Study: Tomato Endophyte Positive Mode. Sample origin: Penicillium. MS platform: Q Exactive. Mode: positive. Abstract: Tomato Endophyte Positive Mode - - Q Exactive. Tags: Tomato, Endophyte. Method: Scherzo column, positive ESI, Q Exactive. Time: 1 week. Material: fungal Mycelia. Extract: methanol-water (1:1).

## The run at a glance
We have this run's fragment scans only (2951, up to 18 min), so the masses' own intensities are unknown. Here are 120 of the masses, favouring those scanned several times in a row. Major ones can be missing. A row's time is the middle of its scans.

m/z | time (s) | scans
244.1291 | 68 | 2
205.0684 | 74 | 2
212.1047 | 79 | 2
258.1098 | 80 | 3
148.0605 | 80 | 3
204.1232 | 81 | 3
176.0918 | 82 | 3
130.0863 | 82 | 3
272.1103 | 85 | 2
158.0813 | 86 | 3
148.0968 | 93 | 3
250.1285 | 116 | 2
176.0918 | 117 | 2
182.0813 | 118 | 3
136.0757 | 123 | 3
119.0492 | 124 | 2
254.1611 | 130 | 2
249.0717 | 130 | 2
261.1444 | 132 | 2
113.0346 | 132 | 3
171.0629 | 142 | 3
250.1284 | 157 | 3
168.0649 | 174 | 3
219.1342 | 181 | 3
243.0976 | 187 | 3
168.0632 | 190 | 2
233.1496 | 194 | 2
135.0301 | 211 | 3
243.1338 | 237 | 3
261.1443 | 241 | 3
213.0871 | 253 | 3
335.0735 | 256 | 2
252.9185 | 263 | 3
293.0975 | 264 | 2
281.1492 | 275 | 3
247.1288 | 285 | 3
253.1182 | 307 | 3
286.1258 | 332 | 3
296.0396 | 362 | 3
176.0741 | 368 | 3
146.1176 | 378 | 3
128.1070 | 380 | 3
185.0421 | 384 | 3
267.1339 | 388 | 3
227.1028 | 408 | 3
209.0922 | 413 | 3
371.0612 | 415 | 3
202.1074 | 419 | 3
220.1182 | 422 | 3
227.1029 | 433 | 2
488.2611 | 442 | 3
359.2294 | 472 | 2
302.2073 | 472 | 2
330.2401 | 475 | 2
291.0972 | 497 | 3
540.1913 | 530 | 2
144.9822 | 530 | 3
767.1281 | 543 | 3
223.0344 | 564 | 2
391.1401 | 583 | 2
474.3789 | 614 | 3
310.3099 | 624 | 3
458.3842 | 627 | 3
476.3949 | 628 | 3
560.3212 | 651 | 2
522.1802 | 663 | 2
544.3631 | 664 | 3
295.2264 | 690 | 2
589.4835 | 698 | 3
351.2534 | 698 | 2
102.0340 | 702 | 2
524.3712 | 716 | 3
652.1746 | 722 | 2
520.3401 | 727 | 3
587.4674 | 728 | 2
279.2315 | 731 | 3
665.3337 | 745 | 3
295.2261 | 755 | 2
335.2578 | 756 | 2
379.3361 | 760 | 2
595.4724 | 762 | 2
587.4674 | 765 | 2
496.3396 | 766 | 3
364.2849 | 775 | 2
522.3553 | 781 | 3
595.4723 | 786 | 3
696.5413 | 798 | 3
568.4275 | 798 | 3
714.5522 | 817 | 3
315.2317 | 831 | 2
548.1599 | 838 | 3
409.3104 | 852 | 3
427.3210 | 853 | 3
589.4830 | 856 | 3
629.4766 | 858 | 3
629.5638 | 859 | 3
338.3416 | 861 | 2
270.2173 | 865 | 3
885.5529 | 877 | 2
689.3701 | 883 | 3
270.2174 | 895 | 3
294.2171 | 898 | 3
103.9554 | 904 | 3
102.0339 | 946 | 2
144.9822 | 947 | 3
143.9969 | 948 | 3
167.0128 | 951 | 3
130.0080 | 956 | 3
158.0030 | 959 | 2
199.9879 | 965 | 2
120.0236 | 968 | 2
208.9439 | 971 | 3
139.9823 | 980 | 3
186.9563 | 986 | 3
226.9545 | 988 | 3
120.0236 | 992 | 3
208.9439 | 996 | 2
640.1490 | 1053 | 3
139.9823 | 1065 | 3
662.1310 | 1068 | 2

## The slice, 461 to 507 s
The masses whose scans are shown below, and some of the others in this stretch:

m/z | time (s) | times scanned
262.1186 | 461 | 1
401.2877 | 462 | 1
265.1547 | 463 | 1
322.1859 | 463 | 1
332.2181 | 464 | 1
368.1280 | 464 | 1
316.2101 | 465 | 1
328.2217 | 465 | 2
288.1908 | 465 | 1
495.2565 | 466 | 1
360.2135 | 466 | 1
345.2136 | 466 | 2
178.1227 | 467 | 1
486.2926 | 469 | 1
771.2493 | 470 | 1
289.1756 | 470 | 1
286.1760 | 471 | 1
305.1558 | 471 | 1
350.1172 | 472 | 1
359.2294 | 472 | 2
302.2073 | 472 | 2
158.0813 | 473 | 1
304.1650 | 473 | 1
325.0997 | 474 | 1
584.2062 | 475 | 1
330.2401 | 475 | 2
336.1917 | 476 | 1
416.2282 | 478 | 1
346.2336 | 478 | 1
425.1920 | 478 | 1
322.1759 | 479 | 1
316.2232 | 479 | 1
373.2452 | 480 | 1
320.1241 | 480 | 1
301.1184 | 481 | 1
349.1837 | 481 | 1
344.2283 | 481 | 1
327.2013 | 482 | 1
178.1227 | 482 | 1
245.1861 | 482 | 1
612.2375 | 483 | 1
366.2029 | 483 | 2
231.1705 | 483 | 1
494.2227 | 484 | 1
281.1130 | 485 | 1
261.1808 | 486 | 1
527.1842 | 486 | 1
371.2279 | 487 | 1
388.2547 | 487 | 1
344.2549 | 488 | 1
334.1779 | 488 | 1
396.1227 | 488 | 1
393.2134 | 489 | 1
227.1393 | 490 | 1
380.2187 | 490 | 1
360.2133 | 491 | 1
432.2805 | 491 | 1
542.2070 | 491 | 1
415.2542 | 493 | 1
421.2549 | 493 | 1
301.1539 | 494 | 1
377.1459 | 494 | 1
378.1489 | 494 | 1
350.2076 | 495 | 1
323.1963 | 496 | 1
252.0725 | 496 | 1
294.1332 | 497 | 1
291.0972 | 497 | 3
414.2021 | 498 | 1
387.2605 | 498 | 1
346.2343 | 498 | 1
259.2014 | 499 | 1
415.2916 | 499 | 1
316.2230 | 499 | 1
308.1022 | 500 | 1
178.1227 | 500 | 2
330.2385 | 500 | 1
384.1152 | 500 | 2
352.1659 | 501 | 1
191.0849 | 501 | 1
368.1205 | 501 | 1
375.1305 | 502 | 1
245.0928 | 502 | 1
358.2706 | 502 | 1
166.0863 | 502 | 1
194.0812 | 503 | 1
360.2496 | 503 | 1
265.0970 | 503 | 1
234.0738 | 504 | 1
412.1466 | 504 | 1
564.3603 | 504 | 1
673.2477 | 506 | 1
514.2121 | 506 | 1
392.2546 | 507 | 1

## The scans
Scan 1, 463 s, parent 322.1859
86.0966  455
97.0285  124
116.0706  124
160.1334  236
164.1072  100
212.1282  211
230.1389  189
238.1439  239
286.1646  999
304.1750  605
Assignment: Ion C14H28NO7+, likely [M+H]+ of C14H27NO7; structure open. Estimated probability 0.95. Likely class: Carboxylic acids and derivatives.
Possible structures for C14H27NO7 [M+H]+ (probability): 0.10 CCOC(=O)C(CC(C)C)NCC(=O)C(O)C(O)C(O)CO (in silico) | 0.90 none of these
Assigned peaks: 304.1750 C14H26NO6+ loss of H2O | 286.1646 C14H24NO5+ loss of 2 H2O | 238.1439 C13H20NO3+ | 230.1389 C11H20NO4+ loss of C3H8O3 | 212.1282 C11H18NO3+ | 164.1072 C10H14NO+ | 160.1334 C8H18NO2+ | 116.0706 C5H10NO2+ | 97.0285 C5H5O2+ | 86.0966 C5H12N+

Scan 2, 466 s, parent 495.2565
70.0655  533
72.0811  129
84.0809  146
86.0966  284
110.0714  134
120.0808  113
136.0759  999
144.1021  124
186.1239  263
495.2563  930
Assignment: Best ion formula, uncertain: C22H35N6O7+. Estimated probability 0.55.
Assigned peaks: 495.2563 C22H35N6O7+ precursor | 186.1239 C8H16N3O2+ | 144.1021 C7H14NO2+ | 136.0759 C8H10NO+ | 120.0808 C8H10N+ | 110.0714 C5H8N3+ | 86.0966 C5H12N+ | 84.0809 C5H10N+ | 72.0811 C4H10N+ | 70.0655 C4H8N+

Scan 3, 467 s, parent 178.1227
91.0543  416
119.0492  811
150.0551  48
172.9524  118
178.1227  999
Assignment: Composition C11H16NO+; not identified further. Estimated probability 1.00.
Possible structures for C11H16NO [M]+ (probability): 0.12 [(E)-2-(4-hydroxyphenyl)ethenyl]-trimethylazanium, C[N+](C)(C)C=Cc1ccc(O)cc1 | 0.10 trimethyl(phenacyl)azanium, C[N+](C)(C)CC(=O)c1ccccc1 | 0.06 trimethyl-(4-methylbenzoyl)azanium, Cc1ccc(C(=O)[N+](C)(C)C)cc1 | 0.05 (2-formylphenyl)methyl-trimethylazanium, C[N+](C)(C)Cc1ccccc1C=O | 0.67 none of these
Assigned peaks: 178.1227 C11H16NO+ precursor | 119.0492 C8H7O+ loss of C3H9N | 91.0543 C7H7+ loss of C4H9NO

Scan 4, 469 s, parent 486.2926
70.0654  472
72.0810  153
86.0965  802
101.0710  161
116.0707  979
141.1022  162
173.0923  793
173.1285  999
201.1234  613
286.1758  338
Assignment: Ion C22H40N5O7+, likely [M+H]+ of C22H39N5O7; structure open. Estimated probability 0.98.
Possible structures for C22H39N5O7 [M+H]+ (probability): 0.20 CC(C)CC(NC(=O)C(NC(=O)C(N)C(C)O)C(C)C)C(=O)NCC(=O)N1CCCC1C(=O)O (in silico) | 0.80 none of these
Assigned peaks: 286.1758 C13H24N3O4+ | 201.1234 C9H17N2O3+ | 173.1285 C8H17N2O2+ | 173.0923 C7H13N2O3+ | 141.1022 C7H13N2O+ | 116.0707 C5H10NO2+ | 101.0710 C4H9N2O+ | 86.0965 C5H12N+ | 72.0810 C4H10N+ | 70.0654 C4H8N+

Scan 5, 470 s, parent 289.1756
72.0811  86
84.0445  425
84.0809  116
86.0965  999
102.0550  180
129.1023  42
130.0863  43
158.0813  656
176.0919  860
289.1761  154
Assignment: Level 3: related to the [M+H]+ ion of Leu-Glu, CC(C)CC(N)C(=O)NC(CCC(=O)O)C(=O)O, with +C2H4 (+28.0313 Da). So [M+H]+ of C13H24N2O5. Treat the relationship as a lead only.
Assigned peaks: 289.1761 C13H25N2O5+ precursor | 176.0919 C7H14NO4+ | 158.0813 C7H12NO3+ | 130.0863 C6H12NO2+ | 129.1023 C6H13N2O+ | 102.0550 C4H8NO2+ | 86.0965 C5H12N+ | 84.0809 C5H10N+ | 84.0445 C4H6NO+ | 72.0811 C4H10N+

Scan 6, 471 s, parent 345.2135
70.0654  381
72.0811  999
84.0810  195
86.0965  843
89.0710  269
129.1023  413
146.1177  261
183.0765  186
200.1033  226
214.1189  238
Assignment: Ion C15H29N4O5+, likely [M+H]+ of C15H28N4O5; structure open. Estimated probability 0.91.
Possible structures for C15H28N4O5 [M+H]+ (probability): 0.15 Val-Asn-Ile, CCC(C)C(NC(=O)C(CC(N)=O)NC(=O)C(N)C(C)C)C(=O)O | 0.85 none of these
Assigned peaks: 214.1189 C9H16N3O3+ | 200.1033 C8H14N3O3+ | 183.0765 C8H11N2O3+ | 146.1177 C7H16NO2+ | 129.1023 C6H13N2O+ | 89.0710 C3H9N2O+ | 86.0965 C5H12N+ | 84.0810 C5H10N+ | 72.0811 C4H10N+ | 70.0654 C4H8N+

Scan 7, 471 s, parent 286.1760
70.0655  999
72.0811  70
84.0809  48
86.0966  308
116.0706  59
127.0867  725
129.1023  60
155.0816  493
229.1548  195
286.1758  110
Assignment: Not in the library, but it fragments like diprotin A (CCC(C)C(N)C(=O)N1CCCC1C(=O)NC(C(=O)O)C(C)CC) offset by -56.0626 = -C4H8. That gives C13H23N3O4 ([M+H]+). The scaffold is a hypothesis.
Assigned peaks: 286.1758 C13H24N3O4+ precursor | 229.1548 C11H21N2O3+ loss of C2H3NO | 155.0816 C7H11N2O2+ | 129.1023 C6H13N2O+ | 127.0867 C6H11N2O+ | 116.0706 C5H10NO2+ | 86.0966 C5H12N+ | 84.0809 C5H10N+ | 72.0811 C4H10N+ | 70.0655 C4H8N+

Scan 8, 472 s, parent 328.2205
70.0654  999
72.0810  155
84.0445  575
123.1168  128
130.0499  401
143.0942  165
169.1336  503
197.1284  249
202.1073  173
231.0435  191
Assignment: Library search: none. No formula scored well. By mass alone: 123.1168 C9H15+, 84.0445 C4H6NO+, 72.0810 C4H10N+, 70.0654 C4H8N+. Commonly read as 84.0445 (glutamate or glutamine fragment), 70.0654 (proline immonium), though other structures fit.

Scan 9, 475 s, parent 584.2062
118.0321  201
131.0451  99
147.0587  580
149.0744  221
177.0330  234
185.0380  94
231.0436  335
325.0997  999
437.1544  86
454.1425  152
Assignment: Ion C21H38N5O10S2+, likely [M+H]+ of C21H37N5O10S2; structure open. Estimated probability 0.91. Likely class: Carboxylic acids and derivatives.
Possible structures for C21H37N5O10S2 [M+H]+ (probability): 0.20 CC(C)(CO)C(O)C(=O)NCCC(=O)NCCSSCC(NC(=O)CCC(N)C(=O)O)C(=O)NCC(=O)O (in silico) | 0.80 none of these
Assigned peaks: 454.1425 C15H28N5O7S2+ | 149.0744 C5H13N2OS+ | 147.0587 C5H11N2OS+ | 131.0451 C4H7N2O3+ | 118.0321 C4H8NOS+

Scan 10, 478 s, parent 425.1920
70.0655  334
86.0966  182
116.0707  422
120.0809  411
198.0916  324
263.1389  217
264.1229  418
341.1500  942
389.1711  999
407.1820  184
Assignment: Ion C20H29N2O8+, likely [M+H]+ of C20H28N2O8; structure open. Estimated probability 0.96.
Possible structures for C20H28N2O8 [M+H]+ (probability): 0.13 O=C(CNC(Cc1ccccc1)C(=O)N1CCCC1C(=O)O)C(O)C(O)C(O)CO (in silico) | 0.04 O=C(O)C1CCCN1C(=O)C(Cc1ccccc1)NCC1(O)OC(CO)C(O)C1O (in silico) | 0.83 none of these
Assigned peaks: 407.1820 C20H27N2O7+ loss of H2O | 389.1711 C20H25N2O6+ loss of 2 H2O | 341.1500 C19H21N2O4+ | 264.1229 C14H18NO4+ | 263.1389 C14H19N2O3+ | 198.0916 C13H12NO+ | 120.0809 C8H10N+ | 116.0707 C5H10NO2+ | 86.0966 C5H12N+ | 70.0655 C4H8N+

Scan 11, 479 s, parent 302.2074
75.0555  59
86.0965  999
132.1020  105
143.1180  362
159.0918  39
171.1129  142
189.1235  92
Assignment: Ion C14H28N3O4+, likely [M+H]+ of C14H27N3O4; structure open. Estimated probability 0.99.
Possible structures for C14H27N3O4 [M+H]+ (probability): 0.13 CC(C)CC(N)C(=O)NCC(=O)NC(CC(C)C)C(=O)O | 0.08 Leu-Gly-Ile, CCC(C)C(NC(=O)CNC(=O)C(N)CC(C)C)C(=O)O | 0.07 Ile-Gly-Leu, CCC(C)C(N)C(=O)NCC(=O)NC(CC(C)C)C(=O)O | 0.05 Ile-Gly-Ile, CCC(C)C(N)C(=O)NCC(=O)NC(C(=O)O)C(C)CC | 0.67 none of these
Assigned peaks: 189.1235 C8H17N2O3+ | 171.1129 C8H15N2O2+ | 143.1180 C7H15N2O+ | 132.1020 C6H14NO2+ | 86.0965 C5H12N+ | 75.0555 C2H7N2O+

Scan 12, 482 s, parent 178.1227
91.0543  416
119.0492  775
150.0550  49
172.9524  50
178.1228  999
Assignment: Composition C11H16NO+; not identified further. Estimated probability 1.00.
Possible structures for C11H16NO [M]+ (probability): 0.12 [(E)-2-(4-hydroxyphenyl)ethenyl]-trimethylazanium, C[N+](C)(C)C=Cc1ccc(O)cc1 | 0.10 trimethyl(phenacyl)azanium, C[N+](C)(C)CC(=O)c1ccccc1 | 0.06 trimethyl-(4-methylbenzoyl)azanium, Cc1ccc(C(=O)[N+](C)(C)C)cc1 | 0.05 (2-formylphenyl)methyl-trimethylazanium, C[N+](C)(C)Cc1ccccc1C=O | 0.67 none of these
Assigned peaks: 178.1228 C11H16NO+ precursor | 119.0492 C8H7O+ loss of C3H9N | 91.0543 C7H7+ loss of C4H9NO

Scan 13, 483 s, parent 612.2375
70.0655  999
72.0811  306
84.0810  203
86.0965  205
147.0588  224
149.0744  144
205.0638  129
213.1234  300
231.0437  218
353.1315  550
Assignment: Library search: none. Ranked ion formulas (unconfirmed): C31H38N3O8S+ 0.35. By mass alone: 86.0965 C5H12N+, 84.0810 C5H10N+, 72.0811 C4H10N+, 70.0655 C4H8N+. Commonly read as 86.0965 (leucine or isoleucine immonium), 84.0810 (lysine or pipecolate immonium), 70.0655 (proline immonium), though other structures fit.

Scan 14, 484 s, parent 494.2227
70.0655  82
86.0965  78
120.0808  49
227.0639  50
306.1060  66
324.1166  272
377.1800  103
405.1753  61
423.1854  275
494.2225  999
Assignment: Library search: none. No formula scored well. By mass alone: 120.0808 C8H10N+, 86.0965 C5H12N+, 70.0655 C4H8N+. Commonly read as 120.0808 (phenylalanine immonium), 86.0965 (leucine or isoleucine immonium), 70.0655 (proline immonium), though other structures fit.

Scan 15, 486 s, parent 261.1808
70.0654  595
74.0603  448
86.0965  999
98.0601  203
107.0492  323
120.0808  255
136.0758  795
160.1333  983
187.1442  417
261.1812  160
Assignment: Ion C12H25N2O4+, likely [M+H]+ of C12H24N2O4; structure open. Estimated probability 0.92. Likely class: Carboxylic acids and derivatives.
Possible structures for C12H24N2O4 [M+H]+ (probability): 0.19 CCOC(=O)C(NC(=O)C(N)C(C)O)C(C)CC (in silico) | 0.81 none of these
Assigned peaks: 261.1812 C12H25N2O4+ precursor | 187.1442 C9H19N2O2+ loss of C3H6O2 | 160.1333 C8H18NO2+ | 136.0758 C8H10NO+ | 120.0808 C8H10N+ | 107.0492 C7H7O+ | 98.0601 C5H8NO+ | 86.0965 C5H12N+ | 74.0603 C3H8NO+ | 70.0654 C4H8N+

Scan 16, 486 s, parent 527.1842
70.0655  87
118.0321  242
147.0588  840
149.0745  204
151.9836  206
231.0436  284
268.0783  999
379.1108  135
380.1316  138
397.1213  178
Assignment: Ion C19H35N4O9S2+, likely [M+H]+ of C19H34N4O9S2; structure open. Estimated probability 0.91. Likely class: Carboxylic acids and derivatives.
Possible structures for C19H34N4O9S2 [M+H]+ (probability): 0.21 CC(C)(CO)C(O)C(=O)NCCC(=O)NCCSSCC(NC(=O)CCC(N)C(=O)O)C(=O)O (in silico) | 0.79 none of these
Assigned peaks: 397.1213 C13H25N4O6S2+ | 380.1316 C14H26N3O5S2+ | 149.0745 C5H13N2OS+ | 147.0588 C5H11N2OS+ | 118.0321 C4H8NOS+ | 70.0655 C4H8N+

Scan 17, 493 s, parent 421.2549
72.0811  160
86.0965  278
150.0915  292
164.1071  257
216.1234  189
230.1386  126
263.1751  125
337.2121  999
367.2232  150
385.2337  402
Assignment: Ion C19H37N2O8+, likely [M+H]+ of C19H36N2O8; structure open. Estimated probability 0.74.
Assigned peaks: 385.2337 C19H33N2O6+ loss of 2 H2O | 367.2232 C19H31N2O5+ loss of 3 H2O | 337.2121 C18H29N2O4+ | 230.1386 C11H20NO4+ | 216.1234 C10H18NO4+ | 164.1071 C10H14NO+ | 150.0915 C9H12NO+ | 86.0965 C5H12N+ | 72.0811 C4H10N+

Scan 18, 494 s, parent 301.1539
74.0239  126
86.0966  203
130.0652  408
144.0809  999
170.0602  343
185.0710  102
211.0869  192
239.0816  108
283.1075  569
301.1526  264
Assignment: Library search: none. No formula scored well. By mass alone: 144.0809 C10H10N+, 130.0652 C9H8N+, 86.0966 C5H12N+, 74.0239 C2H4NO2+. Commonly read as 130.0652 (indole methylene), 86.0966 (leucine or isoleucine immonium), though other structures fit.

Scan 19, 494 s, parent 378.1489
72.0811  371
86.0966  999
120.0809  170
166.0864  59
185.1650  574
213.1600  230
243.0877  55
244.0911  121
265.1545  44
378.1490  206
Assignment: Likely Riboflavin, Cc1cc2nc3c(=O)[nH]c(=O)nc-3n(CC(O)C(O)C(O)CO)c2cc1C (C17H20N4O6, [M+H]+). The selected precursor is its M+1 isotope peak. Estimated probability 0.87.

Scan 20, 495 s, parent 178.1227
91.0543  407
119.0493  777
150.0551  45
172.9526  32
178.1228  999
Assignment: Composition C11H16NO+; not identified further. Estimated probability 1.00.
Possible structures for C11H16NO [M]+ (probability): 0.12 [(E)-2-(4-hydroxyphenyl)ethenyl]-trimethylazanium, C[N+](C)(C)C=Cc1ccc(O)cc1 | 0.10 trimethyl(phenacyl)azanium, C[N+](C)(C)CC(=O)c1ccccc1 | 0.06 trimethyl-(4-methylbenzoyl)azanium, Cc1ccc(C(=O)[N+](C)(C)C)cc1 | 0.05 (2-formylphenyl)methyl-trimethylazanium, C[N+](C)(C)Cc1ccccc1C=O | 0.67 none of these
Assigned peaks: 178.1228 C11H16NO+ precursor | 119.0493 C8H7O+ loss of C3H9N | 91.0543 C7H7+ loss of C4H9NO

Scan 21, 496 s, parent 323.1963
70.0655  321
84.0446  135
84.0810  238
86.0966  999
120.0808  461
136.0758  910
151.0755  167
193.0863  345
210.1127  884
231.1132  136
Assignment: Ion C17H27N2O4+, likely [M+H]+ of C17H26N2O4; structure open. Estimated probability 0.86. Likely class: Carboxylic acids and derivatives.
Assigned peaks: 210.1127 C11H16NO3+ | 193.0863 C11H13O3+ | 151.0755 C9H11O2+ | 136.0758 C8H10NO+ | 120.0808 C8H10N+ | 86.0966 C5H12N+ | 84.0810 C5H10N+ | 84.0446 C4H6NO+ | 70.0655 C4H8N+

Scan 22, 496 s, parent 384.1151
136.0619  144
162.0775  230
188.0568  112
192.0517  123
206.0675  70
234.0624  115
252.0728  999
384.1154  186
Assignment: S-N6-succinyladenosine, C14H17N5O8, [M+H]+, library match (level 2). SMILES O1C(CO)C(O)C(O)C1n1cnc2c(NC(CC(=O)O)C(=O)O)ncnc21 Stereochemistry is not determined.
Assigned peaks: 384.1154 C14H18N5O8+ precursor | 252.0728 C9H10N5O4+ (*n1cnc2c(NC(CC(=O)O)C(=O)O)ncnc21) | 234.0624 C9H8N5O3+ | 206.0675 C8H8N5O2+ | 192.0517 C7H6N5O2+ | 188.0568 C8H6N5O+ | 162.0775 C7H8N5+ | 136.0619 C5H6N5+ protonated adenine

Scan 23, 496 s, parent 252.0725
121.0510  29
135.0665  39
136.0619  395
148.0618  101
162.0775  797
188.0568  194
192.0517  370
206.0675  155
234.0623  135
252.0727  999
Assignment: Composition C9H10N5O4+; not identified further. Estimated probability 1.00.
Assigned peaks: 252.0727 C9H10N5O4+ precursor | 234.0623 C9H8N5O3+ loss of H2O | 206.0675 C8H8N5O2+ loss of CH2O2 | 192.0517 C7H6N5O2+ loss of C2H4O2 | 188.0568 C8H6N5O+ loss of CH2O2 + H2O | 162.0775 C7H8N5+ loss of C2H2O4 | 148.0618 C6H6N5+ | 136.0619 C5H6N5+ | 135.0665 C6H7N4+

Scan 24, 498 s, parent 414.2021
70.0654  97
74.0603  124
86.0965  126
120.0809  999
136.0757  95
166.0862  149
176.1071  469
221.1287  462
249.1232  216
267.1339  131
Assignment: Likely Phe-Thr-Phe, CC(O)C(NC(=O)C(N)Cc1ccccc1)C(=O)NC(Cc1ccccc1)C(=O)O or a close isomer (C22H27N3O5, [M+H]+). Estimated probability 0.72.
Assigned peaks: 267.1339 C13H19N2O4+ | 249.1232 C13H17N2O3+ | 221.1287 C12H17N2O2+ | 176.1071 C11H14NO+ | 166.0862 C9H12NO2+ | 136.0757 C8H10NO+ | 120.0809 C8H10N+ | 86.0965 C5H12N+ | 74.0603 C3H8NO+ | 70.0654 C4H8N+

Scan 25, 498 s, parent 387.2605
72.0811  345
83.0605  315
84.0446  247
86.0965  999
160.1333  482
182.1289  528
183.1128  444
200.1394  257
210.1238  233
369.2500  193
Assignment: Ion C18H35N4O5+, likely [M+H]+ of C18H34N4O5; structure open. Estimated probability 0.98.
Possible structures for C18H34N4O5 [M+H]+ (probability): 0.08 CCOC(=O)C(CC(C)C)NC(=O)C(NC(=O)C(N)CCC(N)=O)C(C)C (in silico) | 0.06 CCOC(=O)C(NC(=O)C(NC(=O)C(N)CCC(N)=O)C(C)C)C(C)CC (in silico) | 0.86 none of these
Assigned peaks: 369.2500 C18H33N4O4+ loss of H2O | 210.1238 C10H16N3O2+ | 200.1394 C9H18N3O2+ | 183.1128 C9H15N2O2+ | 182.1289 C9H16N3O+ | 160.1333 C8H18NO2+ | 86.0965 C5H12N+ | 84.0446 C4H6NO+ | 83.0605 C4H7N2+ | 72.0811 C4H10N+

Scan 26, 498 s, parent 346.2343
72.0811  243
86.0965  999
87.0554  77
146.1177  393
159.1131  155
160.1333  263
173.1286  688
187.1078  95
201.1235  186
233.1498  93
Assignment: Ion C16H32N3O5+, likely [M+H]+ of C16H31N3O5; structure open. Estimated probability 0.95.
Assigned peaks: 233.1498 C10H21N2O4+ | 201.1235 C9H17N2O3+ | 187.1078 C8H15N2O3+ | 173.1286 C8H17N2O2+ | 160.1333 C8H18NO2+ | 159.1131 C7H15N2O2+ | 146.1177 C7H16NO2+ | 87.0554 C3H7N2O+ | 86.0965 C5H12N+ | 72.0811 C4H10N+

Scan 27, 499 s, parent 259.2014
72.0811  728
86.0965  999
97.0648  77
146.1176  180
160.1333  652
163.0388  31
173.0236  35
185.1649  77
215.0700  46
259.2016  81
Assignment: Ion C13H27N2O3+, likely [M+H]+ of C13H26N2O3; structure open. Estimated probability 1.00.
Possible structures for C13H26N2O3 [M+H]+ (probability): 0.13 CCOC(=O)C(NC(=O)C(N)C(C)C)C(C)CC (in silico) | 0.87 none of these
Assigned peaks: 259.2016 C13H27N2O3+ precursor | 185.1649 C10H21N2O+ loss of C3H6O2 | 160.1333 C8H18NO2+ loss of C5H9NO | 146.1176 C7H16NO2+ | 97.0648 C6H9O+ | 86.0965 C5H12N+ | 72.0811 C4H10N+

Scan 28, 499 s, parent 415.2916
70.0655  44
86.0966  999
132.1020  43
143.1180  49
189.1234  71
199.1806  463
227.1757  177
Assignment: Ion C20H39N4O5+, likely [M+H]+ of C20H38N4O5; structure open. Estimated probability 0.99.
Assigned peaks: 227.1757 C12H23N2O2+ | 199.1806 C11H23N2O+ | 189.1234 C8H17N2O3+ | 143.1180 C7H15N2O+ | 132.1020 C6H14NO2+ | 86.0966 C5H12N+ | 70.0655 C4H8N+

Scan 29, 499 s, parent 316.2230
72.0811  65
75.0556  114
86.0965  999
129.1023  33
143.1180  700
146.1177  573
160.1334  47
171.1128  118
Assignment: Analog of H-Leu-Ile-OH (CCC(C)C(NC(=O)C(N)CC(C)C)C(=O)O); mass difference +71.0371, +C3H5NO. Formula C15H29N3O4, [M+H]+. Treat the relationship as a lead only.
Assigned peaks: 146.1177 C7H16NO2+ | 143.1180 C7H15N2O+ | 129.1023 C6H13N2O+ | 86.0965 C5H12N+ | 72.0811 C4H10N+

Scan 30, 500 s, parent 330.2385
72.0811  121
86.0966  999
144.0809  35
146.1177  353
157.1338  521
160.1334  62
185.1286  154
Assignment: Ion C16H32N3O4+, likely [M+H]+ of C16H31N3O4; structure open. Estimated probability 0.98. Likely class: Polypeptides.
Assigned peaks: 185.1286 C9H17N2O2+ | 160.1334 C8H18NO2+ | 157.1338 C8H17N2O+ | 146.1177 C7H16NO2+ | 86.0966 C5H12N+ | 72.0811 C4H10N+

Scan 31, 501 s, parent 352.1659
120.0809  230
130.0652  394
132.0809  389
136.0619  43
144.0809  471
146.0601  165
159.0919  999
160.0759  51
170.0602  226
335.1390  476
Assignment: [M+H]+ of Trp-Phe (C20H21N3O3); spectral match. NC(Cc1c[nH]c2ccccc12)C(=O)NC(Cc1ccccc1)C(=O)O.
Assigned peaks: 335.1390 C20H19N2O3+ loss of NH3 | 170.0602 C11H8NO+ | 160.0759 C10H10NO+ | 159.0919 C10H11N2+ tryptophan immonium | 146.0601 C9H8NO+ | 144.0809 C10H10N+ | 132.0809 C9H10N+ (*Cc1c[nH]c2ccccc12) | 130.0652 C9H8N+ indolylmethyl (quinolinium) | 120.0809 C8H10N+ phenylalanine immonium

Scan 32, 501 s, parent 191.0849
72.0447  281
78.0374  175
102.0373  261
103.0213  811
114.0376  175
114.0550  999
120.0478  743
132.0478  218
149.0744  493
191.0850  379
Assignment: Composition C7H15N2O2S+; not identified further. Estimated probability 1.00.
Assigned peaks: 191.0850 C7H15N2O2S+ precursor | 149.0744 C5H13N2OS+ loss of C2H2O | 132.0478 C5H10NOS+ loss of C2H5NO | 120.0478 C4H10NOS+ loss of C3H5NO | 114.0550 C5H8NO2+ loss of C2H7NS | 114.0376 C5H8NS+ loss of C2H7NO2 | 103.0213 C4H7OS+ loss of C3H8N2O | 102.0373 C4H8NS+ loss of C3H7NO2 | 78.0374 C2H8NS+ | 72.0447 C3H6NO+

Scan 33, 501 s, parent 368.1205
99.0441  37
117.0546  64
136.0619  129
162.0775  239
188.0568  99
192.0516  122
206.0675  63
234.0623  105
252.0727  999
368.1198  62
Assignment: Ion C14H18N5O7+, likely [M+H]+ of C14H17N5O7; structure open. Estimated probability 1.00.
Possible structures for C14H17N5O7 [M+H]+ (probability): 0.21 O=C(O)CC(Nc1ncnc2c1ncn2C1CC(O)C(CO)O1)C(=O)O (in silico) | 0.79 none of these
Assigned peaks: 368.1198 C14H18N5O7+ precursor | 252.0727 C9H10N5O4+ | 234.0623 C9H8N5O3+ | 206.0675 C8H8N5O2+ | 192.0516 C7H6N5O2+ | 188.0568 C8H6N5O+ | 162.0775 C7H8N5+ | 136.0619 C5H6N5+ | 117.0546 C5H9O3+

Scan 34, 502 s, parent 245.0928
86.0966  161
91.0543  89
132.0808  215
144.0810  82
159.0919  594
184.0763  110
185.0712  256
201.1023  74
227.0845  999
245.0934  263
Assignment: Composition C13H13N2O3+; not identified further. Estimated probability 1.00.
Possible structures for C13H12N2O3 [M+H]+ (probability): 0.10 O=C(O)CC(=O)NC=Cc1c[nH]c2ccccc12 (in silico) | 0.08 4-(1H-indol-3-yl)-2-oxopyrrolidine-3-carboxylic acid, O=C(O)C1C(=O)NCC1c1c[nH]c2ccccc12 | 0.82 none of these
Assigned peaks: 245.0934 C13H13N2O3+ precursor | 201.1023 C12H13N2O+ loss of CO2 | 185.0712 C11H9N2O+ loss of C2H4O2 | 184.0763 C12H10NO+ loss of CH3NO2 | 159.0919 C10H11N2+ loss of C3H2O3 | 144.0810 C10H10N+ | 132.0808 C9H10N+ | 91.0543 C7H7+

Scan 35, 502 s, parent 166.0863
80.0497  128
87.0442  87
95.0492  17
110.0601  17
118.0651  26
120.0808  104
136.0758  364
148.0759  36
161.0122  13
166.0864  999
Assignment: Composition C9H12NO2+; not identified further. Possibly formed in the source. Estimated probability 1.00.
Assigned peaks: 166.0864 C9H12NO2+ precursor | 148.0759 C9H10NO+ loss of H2O | 136.0758 C8H10NO+ loss of CH2O | 120.0808 C8H10N+ loss of CH2O2 | 118.0651 C8H8N+ loss of CH4O2 | 110.0601 C6H8NO+ loss of C3H4O | 95.0492 C6H7O+ loss of C3H5NO | 87.0442 C4H7O2+ loss of C5H5N | 80.0497 C5H6N+ loss of C4H6O2

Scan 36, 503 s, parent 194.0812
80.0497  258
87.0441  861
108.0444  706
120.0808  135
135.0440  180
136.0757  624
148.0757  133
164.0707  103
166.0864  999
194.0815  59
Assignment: Composition C10H12NO3+; not identified further. Estimated probability 0.99.
Possible structures (probability): 0.49 4-[2-formyl-5-(hydroxymethyl)pyrrol-1-yl]butanoic acid, O=Cc1ccc(CO)n1CCCC(=O)O as [M+H-H2O]+ | 0.09 CCC1C(=O)OCc2ccc(C=O)n21 as [M+H]+ | 0.42 none of these
Assigned peaks: 194.0815 C10H12NO3+ precursor | 166.0864 C9H12NO2+ loss of CO | 164.0707 C9H10NO2+ loss of CH2O | 148.0757 C9H10NO+ loss of CH2O2 | 136.0757 C8H10NO+ loss of C2H2O2 | 135.0440 C8H7O2+ loss of C2H5NO | 120.0808 C8H10N+ loss of C2H2O3 | 108.0444 C6H6NO+ loss of C4H6O2 | 87.0441 C4H7O2+ | 80.0497 C5H6N+

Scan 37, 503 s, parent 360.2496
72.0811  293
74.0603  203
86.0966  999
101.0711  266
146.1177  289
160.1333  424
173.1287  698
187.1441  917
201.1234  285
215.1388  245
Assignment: Ion C17H34N3O5+, likely [M+H]+ of C17H33N3O5; structure open. Estimated probability 0.93.
Assigned peaks: 215.1388 C10H19N2O3+ | 201.1234 C9H17N2O3+ | 187.1441 C9H19N2O2+ | 173.1287 C8H17N2O2+ | 160.1333 C8H18NO2+ | 146.1177 C7H16NO2+ | 101.0711 C4H9N2O+ | 86.0966 C5H12N+ | 74.0603 C3H8NO+ | 72.0811 C4H10N+

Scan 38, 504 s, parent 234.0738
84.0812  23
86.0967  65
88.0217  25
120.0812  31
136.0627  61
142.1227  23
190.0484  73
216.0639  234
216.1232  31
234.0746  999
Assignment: Best ion formula, uncertain: C10H13NNaO4+. Estimated probability 0.81.
Assigned peaks: 234.0746 C10H13NNaO4+ precursor | 216.0639 C10H11NNaO3+ loss of H2O | 190.0484 C8H9NNaO3+ loss of C2H4O | 120.0812 C8H10N+ | 84.0812 C5H10N+

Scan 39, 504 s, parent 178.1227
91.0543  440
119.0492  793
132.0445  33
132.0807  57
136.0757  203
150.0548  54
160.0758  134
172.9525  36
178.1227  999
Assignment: Composition C11H16NO+; not identified further. Estimated probability 1.00.
Possible structures for C11H16NO [M]+ (probability): 0.52 trimethyl(phenacyl)azanium, C[N+](C)(C)CC(=O)c1ccccc1 | 0.48 none of these
Assigned peaks: 178.1227 C11H16NO+ precursor | 136.0757 C8H10NO+ loss of C3H6 | 132.0807 C9H10N+ loss of C2H6O | 119.0492 C8H7O+ loss of C3H9N | 91.0543 C7H7+ loss of C4H9NO

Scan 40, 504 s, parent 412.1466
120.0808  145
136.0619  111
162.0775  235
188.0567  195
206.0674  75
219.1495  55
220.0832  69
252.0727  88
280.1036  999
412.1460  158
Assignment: Ion C16H22N5O8+, likely [M+H]+ of C16H21N5O8; structure open. Estimated probability 0.97.
Possible structures for C16H21N5O8 [M+H]+ (probability): 0.17 CCOC(=O)CC(Nc1ncnc2c1ncn2C1OC(CO)C(O)C1O)C(=O)O (in silico) | 0.05 CCOC(=O)C(CC(=O)O)Nc1ncnc2c1ncn2C1OC(CO)C(O)C1O (in silico) | 0.78 none of these
Assigned peaks: 412.1460 C16H22N5O8+ precursor | 280.1036 C11H14N5O4+ | 252.0727 C9H10N5O4+ | 220.0832 C9H10N5O2+ | 219.1495 C13H19N2O+ | 206.0674 C8H8N5O2+ | 188.0567 C8H6N5O+ | 162.0775 C7H8N5+ | 136.0619 C5H6N5+ | 120.0808 C8H10N+

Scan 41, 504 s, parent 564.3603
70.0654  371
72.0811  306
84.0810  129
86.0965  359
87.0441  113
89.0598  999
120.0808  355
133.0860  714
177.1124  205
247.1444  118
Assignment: Composition C24H54NO13+; not identified further. Estimated probability 1.00. Likely class: Organooxygen compounds.
Assigned peaks: 177.1124 C8H17O4+ | 133.0860 C6H13O3+ | 89.0598 C4H9O2+ | 87.0441 C4H7O2+

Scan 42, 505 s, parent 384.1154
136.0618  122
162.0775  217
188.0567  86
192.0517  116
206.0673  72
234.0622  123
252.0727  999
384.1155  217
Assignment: Putatively S-N6-succinyladenosine (C14H17N5O8, [M+H]+): O=C(O)CC(Nc1ncnc2c1ncn2C1OC(CO)C(O)C1O)C(=O)O.
Assigned peaks: 384.1155 C14H18N5O8+ precursor | 252.0727 C9H10N5O4+ (*n1cnc2c(NC(CC(=O)O)C(=O)O)ncnc21) | 234.0622 C9H8N5O3+ | 206.0673 C8H8N5O2+ | 192.0517 C7H6N5O2+ | 188.0567 C8H6N5O+ | 162.0775 C7H8N5+ | 136.0618 C5H6N5+ protonated adenine

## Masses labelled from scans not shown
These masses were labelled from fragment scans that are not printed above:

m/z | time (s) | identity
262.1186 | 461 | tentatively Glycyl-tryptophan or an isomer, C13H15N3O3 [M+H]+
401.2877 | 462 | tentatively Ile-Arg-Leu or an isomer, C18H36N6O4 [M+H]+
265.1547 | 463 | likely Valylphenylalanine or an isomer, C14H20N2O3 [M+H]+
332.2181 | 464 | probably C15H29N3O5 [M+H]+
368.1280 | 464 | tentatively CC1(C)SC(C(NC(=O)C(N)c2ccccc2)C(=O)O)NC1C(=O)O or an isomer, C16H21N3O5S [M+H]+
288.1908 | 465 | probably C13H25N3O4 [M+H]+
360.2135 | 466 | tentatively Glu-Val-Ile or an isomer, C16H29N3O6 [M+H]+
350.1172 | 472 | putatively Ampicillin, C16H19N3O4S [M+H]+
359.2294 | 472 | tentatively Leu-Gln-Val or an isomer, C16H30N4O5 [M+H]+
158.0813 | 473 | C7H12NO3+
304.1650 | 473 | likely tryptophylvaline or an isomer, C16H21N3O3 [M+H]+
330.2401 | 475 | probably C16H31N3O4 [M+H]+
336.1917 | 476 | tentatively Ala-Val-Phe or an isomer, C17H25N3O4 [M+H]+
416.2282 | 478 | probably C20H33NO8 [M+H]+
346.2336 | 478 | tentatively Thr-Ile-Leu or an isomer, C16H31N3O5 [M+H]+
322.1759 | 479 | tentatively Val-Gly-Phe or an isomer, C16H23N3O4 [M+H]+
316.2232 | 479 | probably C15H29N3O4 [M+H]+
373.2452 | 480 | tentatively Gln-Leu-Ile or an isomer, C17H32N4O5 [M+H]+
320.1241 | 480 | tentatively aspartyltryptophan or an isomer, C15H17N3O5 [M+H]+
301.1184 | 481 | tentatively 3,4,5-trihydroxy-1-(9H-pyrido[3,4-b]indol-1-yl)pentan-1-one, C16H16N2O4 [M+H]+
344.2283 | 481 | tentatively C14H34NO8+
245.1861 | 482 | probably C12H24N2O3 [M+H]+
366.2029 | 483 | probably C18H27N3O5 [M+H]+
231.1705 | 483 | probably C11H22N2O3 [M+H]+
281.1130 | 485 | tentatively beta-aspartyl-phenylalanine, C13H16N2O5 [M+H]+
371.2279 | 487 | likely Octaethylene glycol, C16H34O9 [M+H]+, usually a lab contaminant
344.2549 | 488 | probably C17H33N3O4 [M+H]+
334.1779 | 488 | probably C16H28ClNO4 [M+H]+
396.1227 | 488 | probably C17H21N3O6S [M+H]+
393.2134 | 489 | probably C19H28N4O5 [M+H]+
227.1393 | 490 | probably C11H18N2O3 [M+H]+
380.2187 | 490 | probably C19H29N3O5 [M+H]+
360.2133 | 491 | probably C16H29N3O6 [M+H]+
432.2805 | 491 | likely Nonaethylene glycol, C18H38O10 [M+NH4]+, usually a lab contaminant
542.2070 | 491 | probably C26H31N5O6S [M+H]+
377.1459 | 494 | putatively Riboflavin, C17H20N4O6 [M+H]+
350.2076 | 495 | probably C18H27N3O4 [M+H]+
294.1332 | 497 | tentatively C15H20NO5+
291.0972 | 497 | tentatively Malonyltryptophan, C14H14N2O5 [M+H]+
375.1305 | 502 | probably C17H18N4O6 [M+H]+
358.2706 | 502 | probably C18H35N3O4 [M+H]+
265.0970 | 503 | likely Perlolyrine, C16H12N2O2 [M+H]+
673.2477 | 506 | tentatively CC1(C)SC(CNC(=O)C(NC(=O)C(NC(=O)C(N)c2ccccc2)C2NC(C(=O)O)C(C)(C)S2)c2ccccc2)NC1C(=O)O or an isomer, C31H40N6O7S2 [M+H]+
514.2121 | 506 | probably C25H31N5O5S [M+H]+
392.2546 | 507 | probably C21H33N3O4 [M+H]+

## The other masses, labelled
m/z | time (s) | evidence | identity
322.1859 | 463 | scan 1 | probably C14H27NO7 [M+H]+
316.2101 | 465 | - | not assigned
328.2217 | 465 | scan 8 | not assigned
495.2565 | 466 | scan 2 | tentatively C22H35N6O7+
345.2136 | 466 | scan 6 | probably C15H28N4O5 [M+H]+
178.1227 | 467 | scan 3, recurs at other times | C11H16NO+ (perhaps background, or a peak's tail)
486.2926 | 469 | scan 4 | probably C22H39N5O7 [M+H]+
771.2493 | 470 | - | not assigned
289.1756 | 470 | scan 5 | probably C13H24N2O5 [M+H]+
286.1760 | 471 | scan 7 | probably C13H23N3O4 [M+H]+
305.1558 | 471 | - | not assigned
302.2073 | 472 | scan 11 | probably C14H27N3O4 [M+H]+
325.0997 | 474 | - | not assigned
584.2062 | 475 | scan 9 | probably C21H37N5O10S2 [M+H]+
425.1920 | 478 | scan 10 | probably C20H28N2O8 [M+H]+
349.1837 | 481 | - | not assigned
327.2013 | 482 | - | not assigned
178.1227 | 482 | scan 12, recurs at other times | C11H16NO+ (perhaps background, or a peak's tail)
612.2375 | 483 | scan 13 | not assigned
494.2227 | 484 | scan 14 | not assigned
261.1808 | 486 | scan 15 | probably C12H24N2O4 [M+H]+
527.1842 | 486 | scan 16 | probably C19H34N4O9S2 [M+H]+
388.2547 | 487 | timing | probably [M+NH4]+ of the molecule that gives 371.2279 (likely Octaethylene glycol), usually a lab contaminant
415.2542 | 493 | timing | probably [M+H]+ of the molecule that gives 432.2805 (likely Nonaethylene glycol), usually a lab contaminant
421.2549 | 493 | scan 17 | probably C19H36N2O8 [M+H]+
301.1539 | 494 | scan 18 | not assigned
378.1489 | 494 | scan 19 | perhaps an isotope peak of C17H21N4O6+
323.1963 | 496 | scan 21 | probably C17H26N2O4 [M+H]+
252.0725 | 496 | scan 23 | C9H10N5O4+
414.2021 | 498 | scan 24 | likely Phe-Thr-Phe or an isomer, C22H27N3O5 [M+H]+
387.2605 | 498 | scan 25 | probably C18H34N4O5 [M+H]+
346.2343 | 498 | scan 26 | probably C16H31N3O5 [M+H]+
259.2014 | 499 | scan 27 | probably C13H26N2O3 [M+H]+
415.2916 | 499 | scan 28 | probably C20H38N4O5 [M+H]+
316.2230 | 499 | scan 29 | probably C15H29N3O4 [M+H]+
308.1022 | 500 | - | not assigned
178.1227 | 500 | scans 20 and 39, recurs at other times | C11H16NO+ (perhaps background, or a peak's tail)
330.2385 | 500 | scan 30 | probably C16H31N3O4 [M+H]+
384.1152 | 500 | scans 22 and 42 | putatively S-N6-succinyladenosine, C14H17N5O8 [M+H]+
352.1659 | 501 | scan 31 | putatively Trp-Phe, C20H21N3O3 [M+H]+
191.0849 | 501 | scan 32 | C7H15N2O2S+
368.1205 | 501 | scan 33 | probably C14H17N5O7 [M+H]+
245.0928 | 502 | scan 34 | C13H13N2O3+
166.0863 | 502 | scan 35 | C9H12NO2+
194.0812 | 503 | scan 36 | C10H12NO3+
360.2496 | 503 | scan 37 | probably C17H33N3O5 [M+H]+
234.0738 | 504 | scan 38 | tentatively C10H13NNaO4+
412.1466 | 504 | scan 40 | probably C16H21N5O8 [M+H]+
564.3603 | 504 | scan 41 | C24H54NO13+

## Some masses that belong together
- At 487 s, 2 masses probably come from one molecule, likely Octaethylene glycol (C16H34O9), usually a lab contaminant: 371.2279 [M+H]+ and 388.2547 [M+NH4]+.
- At 491 s, 2 masses probably come from one molecule, likely Nonaethylene glycol (C18H38O10), usually a lab contaminant: 432.2805 [M+NH4]+ and 415.2542 [M+H]+.